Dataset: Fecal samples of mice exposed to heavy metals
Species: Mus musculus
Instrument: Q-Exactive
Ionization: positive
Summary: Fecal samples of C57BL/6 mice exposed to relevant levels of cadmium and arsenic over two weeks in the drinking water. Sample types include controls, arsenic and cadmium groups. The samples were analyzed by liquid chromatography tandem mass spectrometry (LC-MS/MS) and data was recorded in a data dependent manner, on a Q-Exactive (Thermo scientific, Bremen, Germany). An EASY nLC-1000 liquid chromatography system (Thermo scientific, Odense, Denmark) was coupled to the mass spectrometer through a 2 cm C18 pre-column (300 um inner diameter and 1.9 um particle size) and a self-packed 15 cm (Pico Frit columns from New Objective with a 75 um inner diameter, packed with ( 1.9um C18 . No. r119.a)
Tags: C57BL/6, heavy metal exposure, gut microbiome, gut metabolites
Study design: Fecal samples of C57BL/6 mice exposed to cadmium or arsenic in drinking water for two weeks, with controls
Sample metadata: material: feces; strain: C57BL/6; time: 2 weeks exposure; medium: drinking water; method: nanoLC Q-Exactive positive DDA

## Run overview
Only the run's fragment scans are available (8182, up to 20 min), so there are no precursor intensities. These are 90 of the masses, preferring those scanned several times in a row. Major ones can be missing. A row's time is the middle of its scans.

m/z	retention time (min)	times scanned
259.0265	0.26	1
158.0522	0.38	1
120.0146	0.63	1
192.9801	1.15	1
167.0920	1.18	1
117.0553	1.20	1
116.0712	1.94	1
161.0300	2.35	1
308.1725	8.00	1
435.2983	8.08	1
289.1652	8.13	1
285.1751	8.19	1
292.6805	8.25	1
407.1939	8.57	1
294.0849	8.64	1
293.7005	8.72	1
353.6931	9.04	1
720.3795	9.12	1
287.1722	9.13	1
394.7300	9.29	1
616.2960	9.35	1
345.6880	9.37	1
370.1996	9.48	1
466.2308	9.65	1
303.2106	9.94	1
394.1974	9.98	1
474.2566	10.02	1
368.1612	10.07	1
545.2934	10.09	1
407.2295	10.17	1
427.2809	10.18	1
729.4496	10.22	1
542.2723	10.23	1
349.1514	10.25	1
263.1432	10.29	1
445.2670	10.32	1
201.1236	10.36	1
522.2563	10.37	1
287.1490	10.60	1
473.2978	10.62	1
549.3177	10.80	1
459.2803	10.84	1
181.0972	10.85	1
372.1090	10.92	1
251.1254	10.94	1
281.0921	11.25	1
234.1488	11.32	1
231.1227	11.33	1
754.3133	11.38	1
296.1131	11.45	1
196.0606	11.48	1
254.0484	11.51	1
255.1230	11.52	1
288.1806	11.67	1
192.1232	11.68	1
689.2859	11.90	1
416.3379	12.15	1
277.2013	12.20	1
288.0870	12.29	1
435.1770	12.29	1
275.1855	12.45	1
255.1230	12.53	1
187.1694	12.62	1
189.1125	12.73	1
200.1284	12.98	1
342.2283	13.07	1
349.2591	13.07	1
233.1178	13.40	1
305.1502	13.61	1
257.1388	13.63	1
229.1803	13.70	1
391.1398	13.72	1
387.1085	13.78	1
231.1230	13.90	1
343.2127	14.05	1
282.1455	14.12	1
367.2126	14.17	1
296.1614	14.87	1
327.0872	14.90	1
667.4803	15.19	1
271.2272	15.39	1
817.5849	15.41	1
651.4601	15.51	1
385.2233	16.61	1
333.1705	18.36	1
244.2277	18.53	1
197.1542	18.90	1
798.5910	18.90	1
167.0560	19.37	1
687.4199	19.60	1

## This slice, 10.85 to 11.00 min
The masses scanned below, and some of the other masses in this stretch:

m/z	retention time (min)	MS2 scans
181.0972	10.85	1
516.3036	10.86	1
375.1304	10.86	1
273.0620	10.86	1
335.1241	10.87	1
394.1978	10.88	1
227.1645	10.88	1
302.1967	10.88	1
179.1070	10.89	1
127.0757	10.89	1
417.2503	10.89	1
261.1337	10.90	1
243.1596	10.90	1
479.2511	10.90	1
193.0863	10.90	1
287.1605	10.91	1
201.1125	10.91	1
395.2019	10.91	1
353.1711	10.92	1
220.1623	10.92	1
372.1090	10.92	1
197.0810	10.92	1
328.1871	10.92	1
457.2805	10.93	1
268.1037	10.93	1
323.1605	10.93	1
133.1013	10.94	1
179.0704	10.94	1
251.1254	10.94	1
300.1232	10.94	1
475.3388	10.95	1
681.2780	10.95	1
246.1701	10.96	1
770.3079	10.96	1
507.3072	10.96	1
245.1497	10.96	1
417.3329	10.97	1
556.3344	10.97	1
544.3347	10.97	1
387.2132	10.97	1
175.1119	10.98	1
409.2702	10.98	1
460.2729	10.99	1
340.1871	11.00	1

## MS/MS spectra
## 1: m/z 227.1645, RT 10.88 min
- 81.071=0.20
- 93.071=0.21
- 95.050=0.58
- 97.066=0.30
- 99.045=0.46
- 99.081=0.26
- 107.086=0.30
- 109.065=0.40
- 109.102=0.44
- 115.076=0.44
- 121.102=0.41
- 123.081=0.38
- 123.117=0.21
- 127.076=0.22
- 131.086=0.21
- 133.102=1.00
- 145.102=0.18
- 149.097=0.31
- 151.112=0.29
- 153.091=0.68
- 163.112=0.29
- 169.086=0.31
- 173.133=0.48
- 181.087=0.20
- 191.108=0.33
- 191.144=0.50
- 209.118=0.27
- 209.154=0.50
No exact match. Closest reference: 7-methylidene-10-oxo-4-propan-2-ylundec-5-enoic acid, C=C(C=CC(CCC(=O)O)C(C)C)CCC(C)=O ([M+H]+ 253.1798), shifted by -26.0157 (-C2H2). Likely C13H22O3, observed as [M+H]+. The formula is firmer than the structure.
Peaks:
  m/z 81.071 C6H9+
  m/z 93.071 C7H9+
  m/z 95.050 C6H7O+
  m/z 97.066 C6H9O+
  m/z 99.045 C5H7O2+
  m/z 107.086 C8H11+
  m/z 109.065 C7H9O+
  m/z 109.102 C8H13+
  m/z 115.076 C6H11O2+
  m/z 121.102 C9H13+
  m/z 123.081 C8H11O+
  m/z 123.117 C9H15+
  m/z 127.076 C7H11O2+
  m/z 131.086 C10H11+
  m/z 133.102 C10H13+
  m/z 149.097 C10H13O+
  m/z 151.112 C10H15O+ (loss of C3H8O2)
  m/z 153.091 C9H13O2+ (loss of C4H10O)
  m/z 163.112 C11H15O+
  m/z 173.133 C13H17+ (loss of 3 H2O)
  m/z 191.144 C13H19O+ (loss of 2 H2O)
  m/z 209.154 C13H21O2+ (loss of H2O)

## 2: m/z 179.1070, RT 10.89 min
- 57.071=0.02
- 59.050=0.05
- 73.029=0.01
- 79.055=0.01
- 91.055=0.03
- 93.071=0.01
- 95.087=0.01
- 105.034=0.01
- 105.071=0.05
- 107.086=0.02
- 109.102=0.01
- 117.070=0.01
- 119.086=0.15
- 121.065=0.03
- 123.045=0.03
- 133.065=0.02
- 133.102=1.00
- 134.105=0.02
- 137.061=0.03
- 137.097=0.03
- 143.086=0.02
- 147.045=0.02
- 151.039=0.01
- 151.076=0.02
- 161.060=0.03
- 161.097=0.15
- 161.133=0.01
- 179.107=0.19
Ion formula C11H15O2+; adduct and structure open.
Peaks:
  m/z 59.050 C3H7O+
  m/z 105.071 C8H9+ (loss of C3H6O2)
  m/z 119.086 C9H11+ (loss of C2H4O2)
  m/z 133.102 C10H13+ (loss of CH2O2)
  m/z 161.097 C11H13O+ (loss of H2O)
  m/z 179.107 C11H15O2+ precursor

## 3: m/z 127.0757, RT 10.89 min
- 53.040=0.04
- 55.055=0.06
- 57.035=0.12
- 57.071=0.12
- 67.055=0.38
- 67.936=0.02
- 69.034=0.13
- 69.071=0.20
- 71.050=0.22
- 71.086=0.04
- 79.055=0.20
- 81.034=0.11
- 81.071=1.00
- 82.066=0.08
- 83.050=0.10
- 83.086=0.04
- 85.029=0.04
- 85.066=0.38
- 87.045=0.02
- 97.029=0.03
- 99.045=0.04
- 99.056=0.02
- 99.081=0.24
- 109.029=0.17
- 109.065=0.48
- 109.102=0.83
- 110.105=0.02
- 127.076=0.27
Ion C7H11O2+, likely [M+H]+ of C7H10O2; structure open.
Peaks:
  m/z 53.040 C4H5+ (loss of C3H6O2)
  m/z 55.055 C4H7+ (loss of C3H4O2)
  m/z 57.035 C3H5O+ (loss of C4H6O)
  m/z 57.071 C4H9+ (loss of C3H2O2)
  m/z 67.055 C5H7+ (loss of C2H4O2)
  m/z 69.034 C4H5O+ (loss of C3H6O)
  m/z 69.071 C5H9+ (loss of C2H2O2)
  m/z 71.050 C4H7O+ (loss of C3H4O)
  m/z 79.055 C6H7+ (loss of CH4O2)
  m/z 81.034 C5H5O+ (loss of C2H6O)
  m/z 81.071 C6H9+ (loss of CH2O2)
  m/z 83.050 C5H7O+ (loss of C2H4O)
  m/z 83.086 C6H11+ (loss of CO2)
  m/z 85.066 C5H9O+ (loss of C2H2O)
  m/z 99.045 C5H7O2+ (loss of C2H4)
  m/z 99.081 C6H11O+ (loss of CO)
  m/z 109.065 C7H9O+ (loss of H2O)
  m/z 127.076 C7H11O2+ precursor

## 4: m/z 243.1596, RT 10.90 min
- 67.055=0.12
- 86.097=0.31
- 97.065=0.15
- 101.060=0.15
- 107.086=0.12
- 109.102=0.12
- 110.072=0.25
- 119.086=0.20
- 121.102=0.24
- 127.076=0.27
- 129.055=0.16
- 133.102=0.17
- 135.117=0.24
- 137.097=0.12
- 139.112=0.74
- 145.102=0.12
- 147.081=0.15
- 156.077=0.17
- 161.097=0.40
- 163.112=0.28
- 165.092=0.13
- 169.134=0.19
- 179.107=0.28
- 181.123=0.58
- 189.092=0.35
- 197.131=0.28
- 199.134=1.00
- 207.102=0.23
By mass alone: 135.117 C10H15+, 129.055 C6H9O3+, 127.076 C7H11O2+, 121.102 C9H13+, 110.072 C5H8N3+, 109.102 C8H13+, 107.086 C8H11+, 101.060 C5H9O2+, 97.065 C6H9O+, 86.097 C5H12N+, 67.055 C5H7+. Possible markers: 110.072 (histidine immonium), 86.097 (leucine or isoleucine immonium). Formula: undetermined. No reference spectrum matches.

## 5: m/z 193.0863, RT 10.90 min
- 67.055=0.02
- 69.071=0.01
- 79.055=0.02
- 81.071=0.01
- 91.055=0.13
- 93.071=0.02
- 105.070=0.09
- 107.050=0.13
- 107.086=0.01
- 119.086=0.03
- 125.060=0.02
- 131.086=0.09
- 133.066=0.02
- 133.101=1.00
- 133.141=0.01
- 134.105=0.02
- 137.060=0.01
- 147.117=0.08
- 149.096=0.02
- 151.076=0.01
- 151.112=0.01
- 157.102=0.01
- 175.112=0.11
Ion formula C11H13O3+; adduct and structure open.
Peaks:
  m/z 91.055 C7H7+
  m/z 105.070 C8H9+ (loss of C3H4O3)
  m/z 107.050 C7H7O+ (loss of C4H6O2)
  m/z 131.086 C10H11+ (loss of CH2O3)

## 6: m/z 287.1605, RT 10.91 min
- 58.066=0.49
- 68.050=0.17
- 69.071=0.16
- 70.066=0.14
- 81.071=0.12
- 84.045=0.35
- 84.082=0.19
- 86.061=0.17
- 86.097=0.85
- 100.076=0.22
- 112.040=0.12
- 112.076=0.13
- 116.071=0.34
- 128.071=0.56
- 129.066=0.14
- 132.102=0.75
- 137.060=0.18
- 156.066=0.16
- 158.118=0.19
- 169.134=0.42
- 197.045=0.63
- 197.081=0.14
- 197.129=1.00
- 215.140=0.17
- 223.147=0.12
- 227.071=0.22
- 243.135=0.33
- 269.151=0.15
Ion formula probably C13H23N2O5+.
Peaks:
  m/z 58.066 C3H8N+
  m/z 68.050 C4H6N+
  m/z 69.071 C5H9+
  m/z 70.066 C4H8N+
  m/z 81.071 C6H9+
  m/z 84.045 C4H6NO+
  m/z 84.082 C5H10N+
  m/z 86.061 C4H8NO+
  m/z 86.097 C5H12N+
  m/z 100.076 C5H10NO+
  m/z 112.040 C5H6NO2+
  m/z 112.076 C6H10NO+
  m/z 116.071 C5H10NO2+
  m/z 128.071 C6H10NO2+
  m/z 129.066 C5H9N2O2+
  m/z 132.102 C6H14NO2+
  m/z 137.060 C8H9O2+
  m/z 156.066 C7H10NO3+
  m/z 158.118 C8H16NO2+
  m/z 169.134 C9H17N2O+
  m/z 197.081 C10H13O4+ (loss of C3H10N2O)
  m/z 197.129 C10H17N2O2+ (loss of C3H6O3)
  m/z 215.140 C10H19N2O3+ (loss of C3H4O2)
  m/z 243.135 C11H19N2O4+ (loss of C2H4O)
  m/z 269.151 C13H21N2O4+ (loss of H2O)

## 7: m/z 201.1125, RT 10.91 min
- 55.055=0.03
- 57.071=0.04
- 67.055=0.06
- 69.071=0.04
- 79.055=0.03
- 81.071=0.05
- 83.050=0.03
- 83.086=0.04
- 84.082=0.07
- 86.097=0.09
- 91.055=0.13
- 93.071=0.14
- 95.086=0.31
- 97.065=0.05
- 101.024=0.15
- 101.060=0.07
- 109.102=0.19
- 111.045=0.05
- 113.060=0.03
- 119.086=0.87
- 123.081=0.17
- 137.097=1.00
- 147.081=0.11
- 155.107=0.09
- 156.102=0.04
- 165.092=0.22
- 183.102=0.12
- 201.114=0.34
Ion formula C10H17O4+; adduct and structure open.
Peaks:
  m/z 67.055 C5H7+
  m/z 69.071 C5H9+
  m/z 81.071 C6H9+
  m/z 91.055 C7H7+
  m/z 93.071 C7H9+
  m/z 95.086 C7H11+
  m/z 97.065 C6H9O+
  m/z 101.024 C4H5O3+
  m/z 101.060 C5H9O2+
  m/z 109.102 C8H13+ (loss of C2H4O4)
  m/z 111.045 C6H7O2+ (loss of C4H10O2)
  m/z 119.086 C9H11+
  m/z 123.081 C8H11O+ (loss of C2H6O3)
  m/z 137.097 C9H13O+ (loss of CH2O2 + H2O)
  m/z 147.081 C10H11O+ (loss of 3 H2O)
  m/z 155.107 C9H15O2+ (loss of CH2O2)
  m/z 165.092 C10H13O2+ (loss of 2 H2O)
  m/z 183.102 C10H15O3+ (loss of H2O)
  m/z 201.114 C10H17O4+ precursor

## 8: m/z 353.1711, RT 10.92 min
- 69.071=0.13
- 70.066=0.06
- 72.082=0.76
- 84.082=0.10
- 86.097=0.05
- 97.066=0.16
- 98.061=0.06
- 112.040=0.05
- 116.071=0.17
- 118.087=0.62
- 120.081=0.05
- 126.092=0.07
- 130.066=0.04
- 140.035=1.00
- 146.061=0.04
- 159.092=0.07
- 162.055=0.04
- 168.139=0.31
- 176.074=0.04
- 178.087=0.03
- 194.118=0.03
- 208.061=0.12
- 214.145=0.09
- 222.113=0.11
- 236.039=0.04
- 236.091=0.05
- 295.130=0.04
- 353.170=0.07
Ion C17H25N2O6+, likely [M+H]+ of C17H24N2O6; structure open.
Peaks:
  m/z 69.071 C5H9+
  m/z 70.066 C4H8N+
  m/z 72.082 C4H10N+
  m/z 84.082 C5H10N+
  m/z 86.097 C5H12N+
  m/z 97.066 C6H9O+
  m/z 98.061 C5H8NO+
  m/z 112.040 C5H6NO2+
  m/z 116.071 C5H10NO2+
  m/z 118.087 C5H12NO2+
  m/z 120.081 C8H10N+
  m/z 126.092 C7H12NO+
  m/z 140.035 C6H6NO3+
  m/z 146.061 C9H8NO+
  m/z 159.092 C10H11N2+
  m/z 168.139 C10H18NO+
  m/z 208.061 C10H10NO4+
  m/z 214.145 C11H20NO3+
  m/z 222.113 C12H16NO3+
  m/z 353.170 C17H25N2O6+ precursor
Possible structures for C17H24N2O6 [M+H]+ (probability):
  CC(C)C(C(=O)O)N(C(=O)CCCCCO)C(=O)c1cccnc1O (in silico), p=0.13
  none of these, p=0.87

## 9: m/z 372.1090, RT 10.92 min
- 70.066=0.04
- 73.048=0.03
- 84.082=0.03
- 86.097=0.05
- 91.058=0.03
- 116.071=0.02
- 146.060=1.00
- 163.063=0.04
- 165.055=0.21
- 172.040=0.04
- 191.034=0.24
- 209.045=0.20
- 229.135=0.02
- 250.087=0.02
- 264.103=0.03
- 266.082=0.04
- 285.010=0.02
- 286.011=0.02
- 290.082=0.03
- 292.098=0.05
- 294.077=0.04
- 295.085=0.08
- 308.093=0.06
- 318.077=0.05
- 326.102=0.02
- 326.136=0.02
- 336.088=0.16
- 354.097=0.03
Ion C19H18NO7+, likely [M+H]+ of C19H17NO7; structure open.
Peaks:
  m/z 146.060 C9H8NO+
  m/z 165.055 C9H9O3+
  m/z 172.040 C10H6NO2+
  m/z 191.034 C10H7O4+
  m/z 209.045 C10H9O5+
  m/z 266.082 C16H12NO3+
  m/z 292.098 C18H14NO3+ (loss of CH4O4)
  m/z 294.077 C17H12NO4+ (loss of C2H6O3)
  m/z 308.093 C18H14NO4+ (loss of CH2O2 + H2O)
  m/z 318.077 C19H12NO4+ (loss of 3 H2O)
  m/z 336.088 C19H14NO5+ (loss of 2 H2O)

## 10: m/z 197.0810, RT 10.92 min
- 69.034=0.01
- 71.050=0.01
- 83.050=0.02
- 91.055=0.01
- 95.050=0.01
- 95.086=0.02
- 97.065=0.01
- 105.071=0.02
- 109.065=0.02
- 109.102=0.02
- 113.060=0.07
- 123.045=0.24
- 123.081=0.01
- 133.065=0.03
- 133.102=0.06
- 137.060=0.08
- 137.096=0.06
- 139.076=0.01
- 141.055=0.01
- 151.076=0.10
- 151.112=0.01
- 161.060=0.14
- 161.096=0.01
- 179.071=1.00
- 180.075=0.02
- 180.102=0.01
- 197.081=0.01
Ion C10H13O4+, likely [M+H]+ of C10H12O4; structure open.
Peaks:
  m/z 113.060 C6H9O2+ (loss of C4H4O2)
  m/z 123.045 C7H7O2+ (loss of C3H6O2)
  m/z 137.060 C8H9O2+ (loss of C2H4O2)
  m/z 151.076 C9H11O2+ (loss of CH2O2)
  m/z 161.060 C10H9O2+ (loss of 2 H2O)
  m/z 179.071 C10H11O3+ (loss of H2O)
  m/z 197.081 C10H13O4+ precursor

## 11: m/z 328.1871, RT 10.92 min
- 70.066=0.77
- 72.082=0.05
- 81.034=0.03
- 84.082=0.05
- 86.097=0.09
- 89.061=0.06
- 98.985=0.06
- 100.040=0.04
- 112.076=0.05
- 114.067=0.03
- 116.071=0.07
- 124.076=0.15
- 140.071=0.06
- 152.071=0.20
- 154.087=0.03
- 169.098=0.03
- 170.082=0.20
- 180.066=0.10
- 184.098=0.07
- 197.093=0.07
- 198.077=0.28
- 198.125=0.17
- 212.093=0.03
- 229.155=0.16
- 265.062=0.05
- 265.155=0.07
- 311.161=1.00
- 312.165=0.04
Ion formula C15H26N3O5+; adduct and structure open.
Peaks:
  m/z 70.066 C4H8N+
  m/z 72.082 C4H10N+
  m/z 84.082 C5H10N+
  m/z 86.097 C5H12N+
  m/z 89.061 C4H9O2+
  m/z 112.076 C6H10NO+
  m/z 116.071 C5H10NO2+
  m/z 124.076 C7H10NO+
  m/z 140.071 C7H10NO2+
  m/z 152.071 C8H10NO2+
  m/z 170.082 C8H12NO3+
  m/z 180.066 C9H10NO3+
  m/z 184.098 C9H14NO3+
  m/z 197.093 C9H13N2O3+
  m/z 198.077 C9H12NO4+
  m/z 198.125 C9H16N3O2+
  m/z 229.155 C11H21N2O3+ (loss of C4H5NO2)
  m/z 265.155 C14H21N2O3+ (loss of CH5NO2)
  m/z 311.161 C15H23N2O5+ (loss of NH3)

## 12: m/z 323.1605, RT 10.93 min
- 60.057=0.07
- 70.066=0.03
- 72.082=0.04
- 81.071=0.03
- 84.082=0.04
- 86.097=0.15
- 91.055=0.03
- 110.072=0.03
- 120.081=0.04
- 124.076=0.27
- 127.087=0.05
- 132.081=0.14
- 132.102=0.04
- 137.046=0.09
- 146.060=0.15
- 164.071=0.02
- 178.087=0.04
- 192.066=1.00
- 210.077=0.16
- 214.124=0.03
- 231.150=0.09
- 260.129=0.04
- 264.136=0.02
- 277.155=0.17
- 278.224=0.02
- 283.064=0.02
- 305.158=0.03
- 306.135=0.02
Ion C16H23N2O5+, likely [M+H]+ of C16H22N2O5; structure open.
Peaks:
  m/z 72.082 C4H10N+
  m/z 86.097 C5H12N+
  m/z 120.081 C8H10N+
  m/z 124.076 C7H10NO+
  m/z 127.087 C6H11N2O+
  m/z 132.081 C9H10N+
  m/z 132.102 C6H14NO2+
  m/z 146.060 C9H8NO+
  m/z 178.087 C10H12NO2+
  m/z 192.066 C10H10NO3+
  m/z 210.077 C10H12NO4+
  m/z 231.150 C14H19N2O+ (loss of C2H4O4)
  m/z 277.155 C15H21N2O3+ (loss of CH2O2)

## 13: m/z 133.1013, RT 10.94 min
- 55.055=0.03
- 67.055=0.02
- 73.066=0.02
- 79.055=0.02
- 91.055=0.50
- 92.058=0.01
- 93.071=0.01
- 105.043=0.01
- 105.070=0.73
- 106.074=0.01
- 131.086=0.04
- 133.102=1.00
Ion formula C10H13+; adduct and structure open.
Peaks:
  m/z 55.055 C4H7+ (loss of C6H6)
  m/z 91.055 C7H7+ (loss of C3H6)
  m/z 105.070 C8H9+ (loss of C2H4)
  m/z 133.102 C10H13+ precursor

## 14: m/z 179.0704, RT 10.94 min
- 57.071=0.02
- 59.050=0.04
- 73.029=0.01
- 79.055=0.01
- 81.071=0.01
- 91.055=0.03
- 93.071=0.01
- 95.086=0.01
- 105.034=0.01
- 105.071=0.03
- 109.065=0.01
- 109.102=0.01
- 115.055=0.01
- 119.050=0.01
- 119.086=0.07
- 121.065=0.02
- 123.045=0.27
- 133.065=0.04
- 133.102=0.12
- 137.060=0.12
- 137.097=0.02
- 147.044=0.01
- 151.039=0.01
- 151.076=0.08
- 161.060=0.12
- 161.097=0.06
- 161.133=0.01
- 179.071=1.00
Appears at about the same time as scan 10, and together they fit one molecule, C10H12O4, as [M+H]+ there and [M+H-H2O]+ here. So this ion is probably C10H11O3+.
Peaks:
  m/z 59.050 C3H7O+
  m/z 79.055 C6H7+
  m/z 81.071 C6H9+ (loss of C4H2O3)
  m/z 91.055 C7H7+ (loss of C3H4O3)
  m/z 93.071 C7H9+ (loss of C3H2O3)
  m/z 95.086 C7H11+ (loss of C3O3)
  m/z 105.071 C8H9+ (loss of C2H2O3)
  m/z 109.065 C7H9O+ (loss of C3H2O2)
  m/z 115.055 C9H7+ (loss of CH2O2 + H2O)
  m/z 121.065 C8H9O+ (loss of C2H2O2)
  m/z 123.045 C7H7O2+ (loss of C3H4O)
  m/z 133.065 C9H9O+ (loss of CH2O2)
  m/z 137.060 C8H9O2+ (loss of C2H2O)
  m/z 151.076 C9H11O2+ (loss of CO)
  m/z 161.060 C10H9O2+ (loss of H2O)
  m/z 179.071 C10H11O3+ precursor

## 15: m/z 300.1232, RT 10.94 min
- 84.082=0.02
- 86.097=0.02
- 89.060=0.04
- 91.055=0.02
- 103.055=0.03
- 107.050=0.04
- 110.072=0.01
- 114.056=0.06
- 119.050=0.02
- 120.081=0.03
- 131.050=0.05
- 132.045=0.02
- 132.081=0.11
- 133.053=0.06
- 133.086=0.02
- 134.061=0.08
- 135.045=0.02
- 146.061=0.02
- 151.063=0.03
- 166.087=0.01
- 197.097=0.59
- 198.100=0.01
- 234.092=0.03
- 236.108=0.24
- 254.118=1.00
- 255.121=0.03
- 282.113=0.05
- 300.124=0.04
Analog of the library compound (O=C(O)C(Cc1ccc(O)cc1)NC(C(=O)O)c1ccccc1); mass difference -15.9949, -O. Formula C17H17NO4, [M+H]+. Likely change: one oxygen fewer (a deoxy form). The link is tentative.
Peaks:
  m/z 91.055 C7H7+
  m/z 103.055 C8H7+
  m/z 107.050 C7H7O+
  m/z 119.050 C8H7O+
  m/z 120.081 C8H10N+
  m/z 131.050 C9H7O+
  m/z 132.045 C8H6NO+
  m/z 132.081 C9H10N+
  m/z 134.061 C8H8NO+
  m/z 135.045 C8H7O2+
  m/z 146.061 C9H8NO+
  m/z 166.087 C9H12NO2+
  m/z 197.097 C14H13O+
  m/z 234.092 C16H12NO+
  m/z 236.108 C16H14NO+ (loss of CH2O2 + H2O)
  m/z 254.118 C16H16NO2+ (loss of CH2O2)
  m/z 282.113 C17H16NO3+ (loss of H2O)
  m/z 300.124 C17H18NO4+ precursor

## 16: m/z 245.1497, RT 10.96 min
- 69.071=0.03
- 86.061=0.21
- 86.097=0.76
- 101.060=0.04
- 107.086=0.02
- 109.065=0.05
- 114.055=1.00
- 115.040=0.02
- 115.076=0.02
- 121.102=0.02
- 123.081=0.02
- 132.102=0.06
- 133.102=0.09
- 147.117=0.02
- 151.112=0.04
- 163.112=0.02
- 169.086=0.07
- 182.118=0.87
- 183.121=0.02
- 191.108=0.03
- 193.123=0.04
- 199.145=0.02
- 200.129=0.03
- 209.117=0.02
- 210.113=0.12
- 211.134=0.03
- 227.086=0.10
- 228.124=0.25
Ion C11H21N2O4+, likely [M+H]+ of C11H20N2O4; structure open.
Peaks:
  m/z 86.061 C4H8NO+
  m/z 86.097 C5H12N+
  m/z 109.065 C7H9O+
  m/z 114.055 C5H8NO2+
  m/z 132.102 C6H14NO2+
  m/z 133.102 C10H13+
  m/z 169.086 C9H13O3+ (loss of C2H8N2O)
  m/z 182.118 C10H16NO2+ (loss of CH5NO2)
  m/z 210.113 C11H16NO3+ (loss of H2O + NH3)
  m/z 228.124 C11H18NO4+ (loss of NH3)
Possible structures for C11H20N2O4 [M+H]+ (probability):
  CC(C)CC(NC(=O)CCCC(N)=O)C(=O)O (in silico), p=0.11
  CCC(C)C(NC(=O)CCCC(N)=O)C(=O)O (in silico), p=0.07
  none of these, p=0.82

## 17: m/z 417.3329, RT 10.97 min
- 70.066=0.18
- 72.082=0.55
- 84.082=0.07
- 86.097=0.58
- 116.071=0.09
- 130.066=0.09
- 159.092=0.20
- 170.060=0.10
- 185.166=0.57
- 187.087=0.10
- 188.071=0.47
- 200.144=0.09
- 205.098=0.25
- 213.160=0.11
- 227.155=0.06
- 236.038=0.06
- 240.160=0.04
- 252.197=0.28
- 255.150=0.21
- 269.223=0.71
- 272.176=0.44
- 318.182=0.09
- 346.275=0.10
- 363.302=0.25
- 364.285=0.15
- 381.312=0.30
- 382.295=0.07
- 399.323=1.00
Ion C22H45N2O5+, likely [M+H]+ of C22H44N2O5; structure open.
Peaks:
  m/z 70.066 C4H8N+
  m/z 72.082 C4H10N+
  m/z 84.082 C5H10N+
  m/z 86.097 C5H12N+
  m/z 116.071 C5H10NO2+
  m/z 130.066 C9H8N+
  m/z 159.092 C10H11N2+
  m/z 185.166 C10H21N2O+
  m/z 200.144 C14H18N+
  m/z 213.160 C11H21N2O2+
  m/z 227.155 C15H19N2+
  m/z 269.223 C15H29N2O2+
  m/z 346.275 C22H36NO2+
  m/z 363.302 C22H39N2O2+ (loss of 3 H2O)
  m/z 364.285 C22H38NO3+ (loss of 2 H2O + NH3)
  m/z 381.312 C22H41N2O3+ (loss of 2 H2O)
  m/z 399.323 C22H43N2O4+ (loss of H2O)

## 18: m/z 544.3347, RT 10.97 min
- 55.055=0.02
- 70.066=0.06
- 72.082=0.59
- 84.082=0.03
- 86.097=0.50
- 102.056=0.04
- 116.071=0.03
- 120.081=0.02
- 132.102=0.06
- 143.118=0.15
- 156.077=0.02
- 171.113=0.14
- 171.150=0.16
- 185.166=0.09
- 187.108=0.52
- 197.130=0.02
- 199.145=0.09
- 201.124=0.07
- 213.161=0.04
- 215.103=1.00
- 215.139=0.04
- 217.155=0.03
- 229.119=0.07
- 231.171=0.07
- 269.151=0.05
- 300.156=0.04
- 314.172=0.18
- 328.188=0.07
Ion C25H46N5O8+, likely [M+H]+ of C25H45N5O8; structure open.
Peaks:
  m/z 70.066 C4H8N+
  m/z 72.082 C4H10N+
  m/z 86.097 C5H12N+
  m/z 132.102 C6H14NO2+
  m/z 143.118 C7H15N2O+
  m/z 171.113 C8H15N2O2+
  m/z 171.150 C9H19N2O+
  m/z 185.166 C10H21N2O+
  m/z 187.108 C8H15N2O3+
  m/z 199.145 C10H19N2O2+
  m/z 201.124 C9H17N2O3+
  m/z 213.161 C11H21N2O2+
  m/z 215.103 C9H15N2O4+
  m/z 229.119 C10H17N2O4+
  m/z 231.171 C11H23N2O3+
  m/z 269.151 C13H21N2O4+
  m/z 300.156 C13H22N3O5+
  m/z 314.172 C14H24N3O5+
  m/z 328.188 C15H26N3O5+

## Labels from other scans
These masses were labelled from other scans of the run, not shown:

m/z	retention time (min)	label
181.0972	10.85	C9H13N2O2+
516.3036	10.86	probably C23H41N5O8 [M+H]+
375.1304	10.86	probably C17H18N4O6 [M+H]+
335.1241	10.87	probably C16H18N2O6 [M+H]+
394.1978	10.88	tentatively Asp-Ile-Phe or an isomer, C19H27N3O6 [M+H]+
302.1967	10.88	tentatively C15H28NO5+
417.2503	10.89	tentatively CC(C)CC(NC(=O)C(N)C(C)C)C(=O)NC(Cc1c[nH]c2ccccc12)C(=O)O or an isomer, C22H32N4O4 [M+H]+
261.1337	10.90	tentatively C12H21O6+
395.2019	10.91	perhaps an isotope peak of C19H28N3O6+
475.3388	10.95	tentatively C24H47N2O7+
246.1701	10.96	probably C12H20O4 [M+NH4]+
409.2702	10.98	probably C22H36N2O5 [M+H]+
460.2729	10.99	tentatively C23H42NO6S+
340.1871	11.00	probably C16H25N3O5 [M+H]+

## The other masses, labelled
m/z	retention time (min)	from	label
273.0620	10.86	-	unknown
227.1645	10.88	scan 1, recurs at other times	probably C13H22O3 [M+H]+ (perhaps background, or a peak's tail)
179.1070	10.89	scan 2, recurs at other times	C11H15O2+ (perhaps background, or a peak's tail)
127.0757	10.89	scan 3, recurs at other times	probably C7H10O2 [M+H]+ (perhaps background, or a peak's tail)
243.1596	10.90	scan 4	unknown
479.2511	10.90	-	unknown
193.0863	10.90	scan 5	C11H13O3+
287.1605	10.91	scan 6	tentatively C13H23N2O5+
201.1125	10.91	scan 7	C10H17O4+
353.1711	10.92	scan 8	probably C17H24N2O6 [M+H]+
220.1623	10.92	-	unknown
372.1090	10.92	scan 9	probably C19H17NO7 [M+H]+
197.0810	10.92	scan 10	probably C10H12O4 [M+H]+
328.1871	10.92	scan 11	C15H26N3O5+
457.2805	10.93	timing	probably [2M+H]+ of the molecule that gives 246.1701 (C12H20O4)
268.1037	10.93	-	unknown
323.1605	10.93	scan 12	probably C16H22N2O5 [M+H]+
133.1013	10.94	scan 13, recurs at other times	C10H13+ (perhaps background, or a peak's tail)
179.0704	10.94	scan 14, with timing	probably [M+H-H2O]+ of the molecule that gives 197.0810 (C10H12O4)
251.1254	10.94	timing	probably [M+Na]+ of the molecule that gives 246.1701 (C12H20O4)
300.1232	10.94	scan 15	probably C17H17NO4 [M+H]+
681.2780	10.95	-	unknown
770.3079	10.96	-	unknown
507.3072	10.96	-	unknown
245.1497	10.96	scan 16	probably C11H20N2O4 [M+H]+
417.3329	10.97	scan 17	probably C22H44N2O5 [M+H]+
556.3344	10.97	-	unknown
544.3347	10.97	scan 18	probably C25H45N5O8 [M+H]+
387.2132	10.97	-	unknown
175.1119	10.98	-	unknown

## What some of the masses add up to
- At 10.92 min, 2 masses probably come from one molecule, C10H12O4: 197.0810 [M+H]+ and 179.0704 [M+H-H2O]+.
- At 10.96 min, 3 masses probably come from one molecule, C12H20O4: 246.1701 [M+NH4]+, 251.1254 [M+Na]+ and 457.2805 [2M+H]+.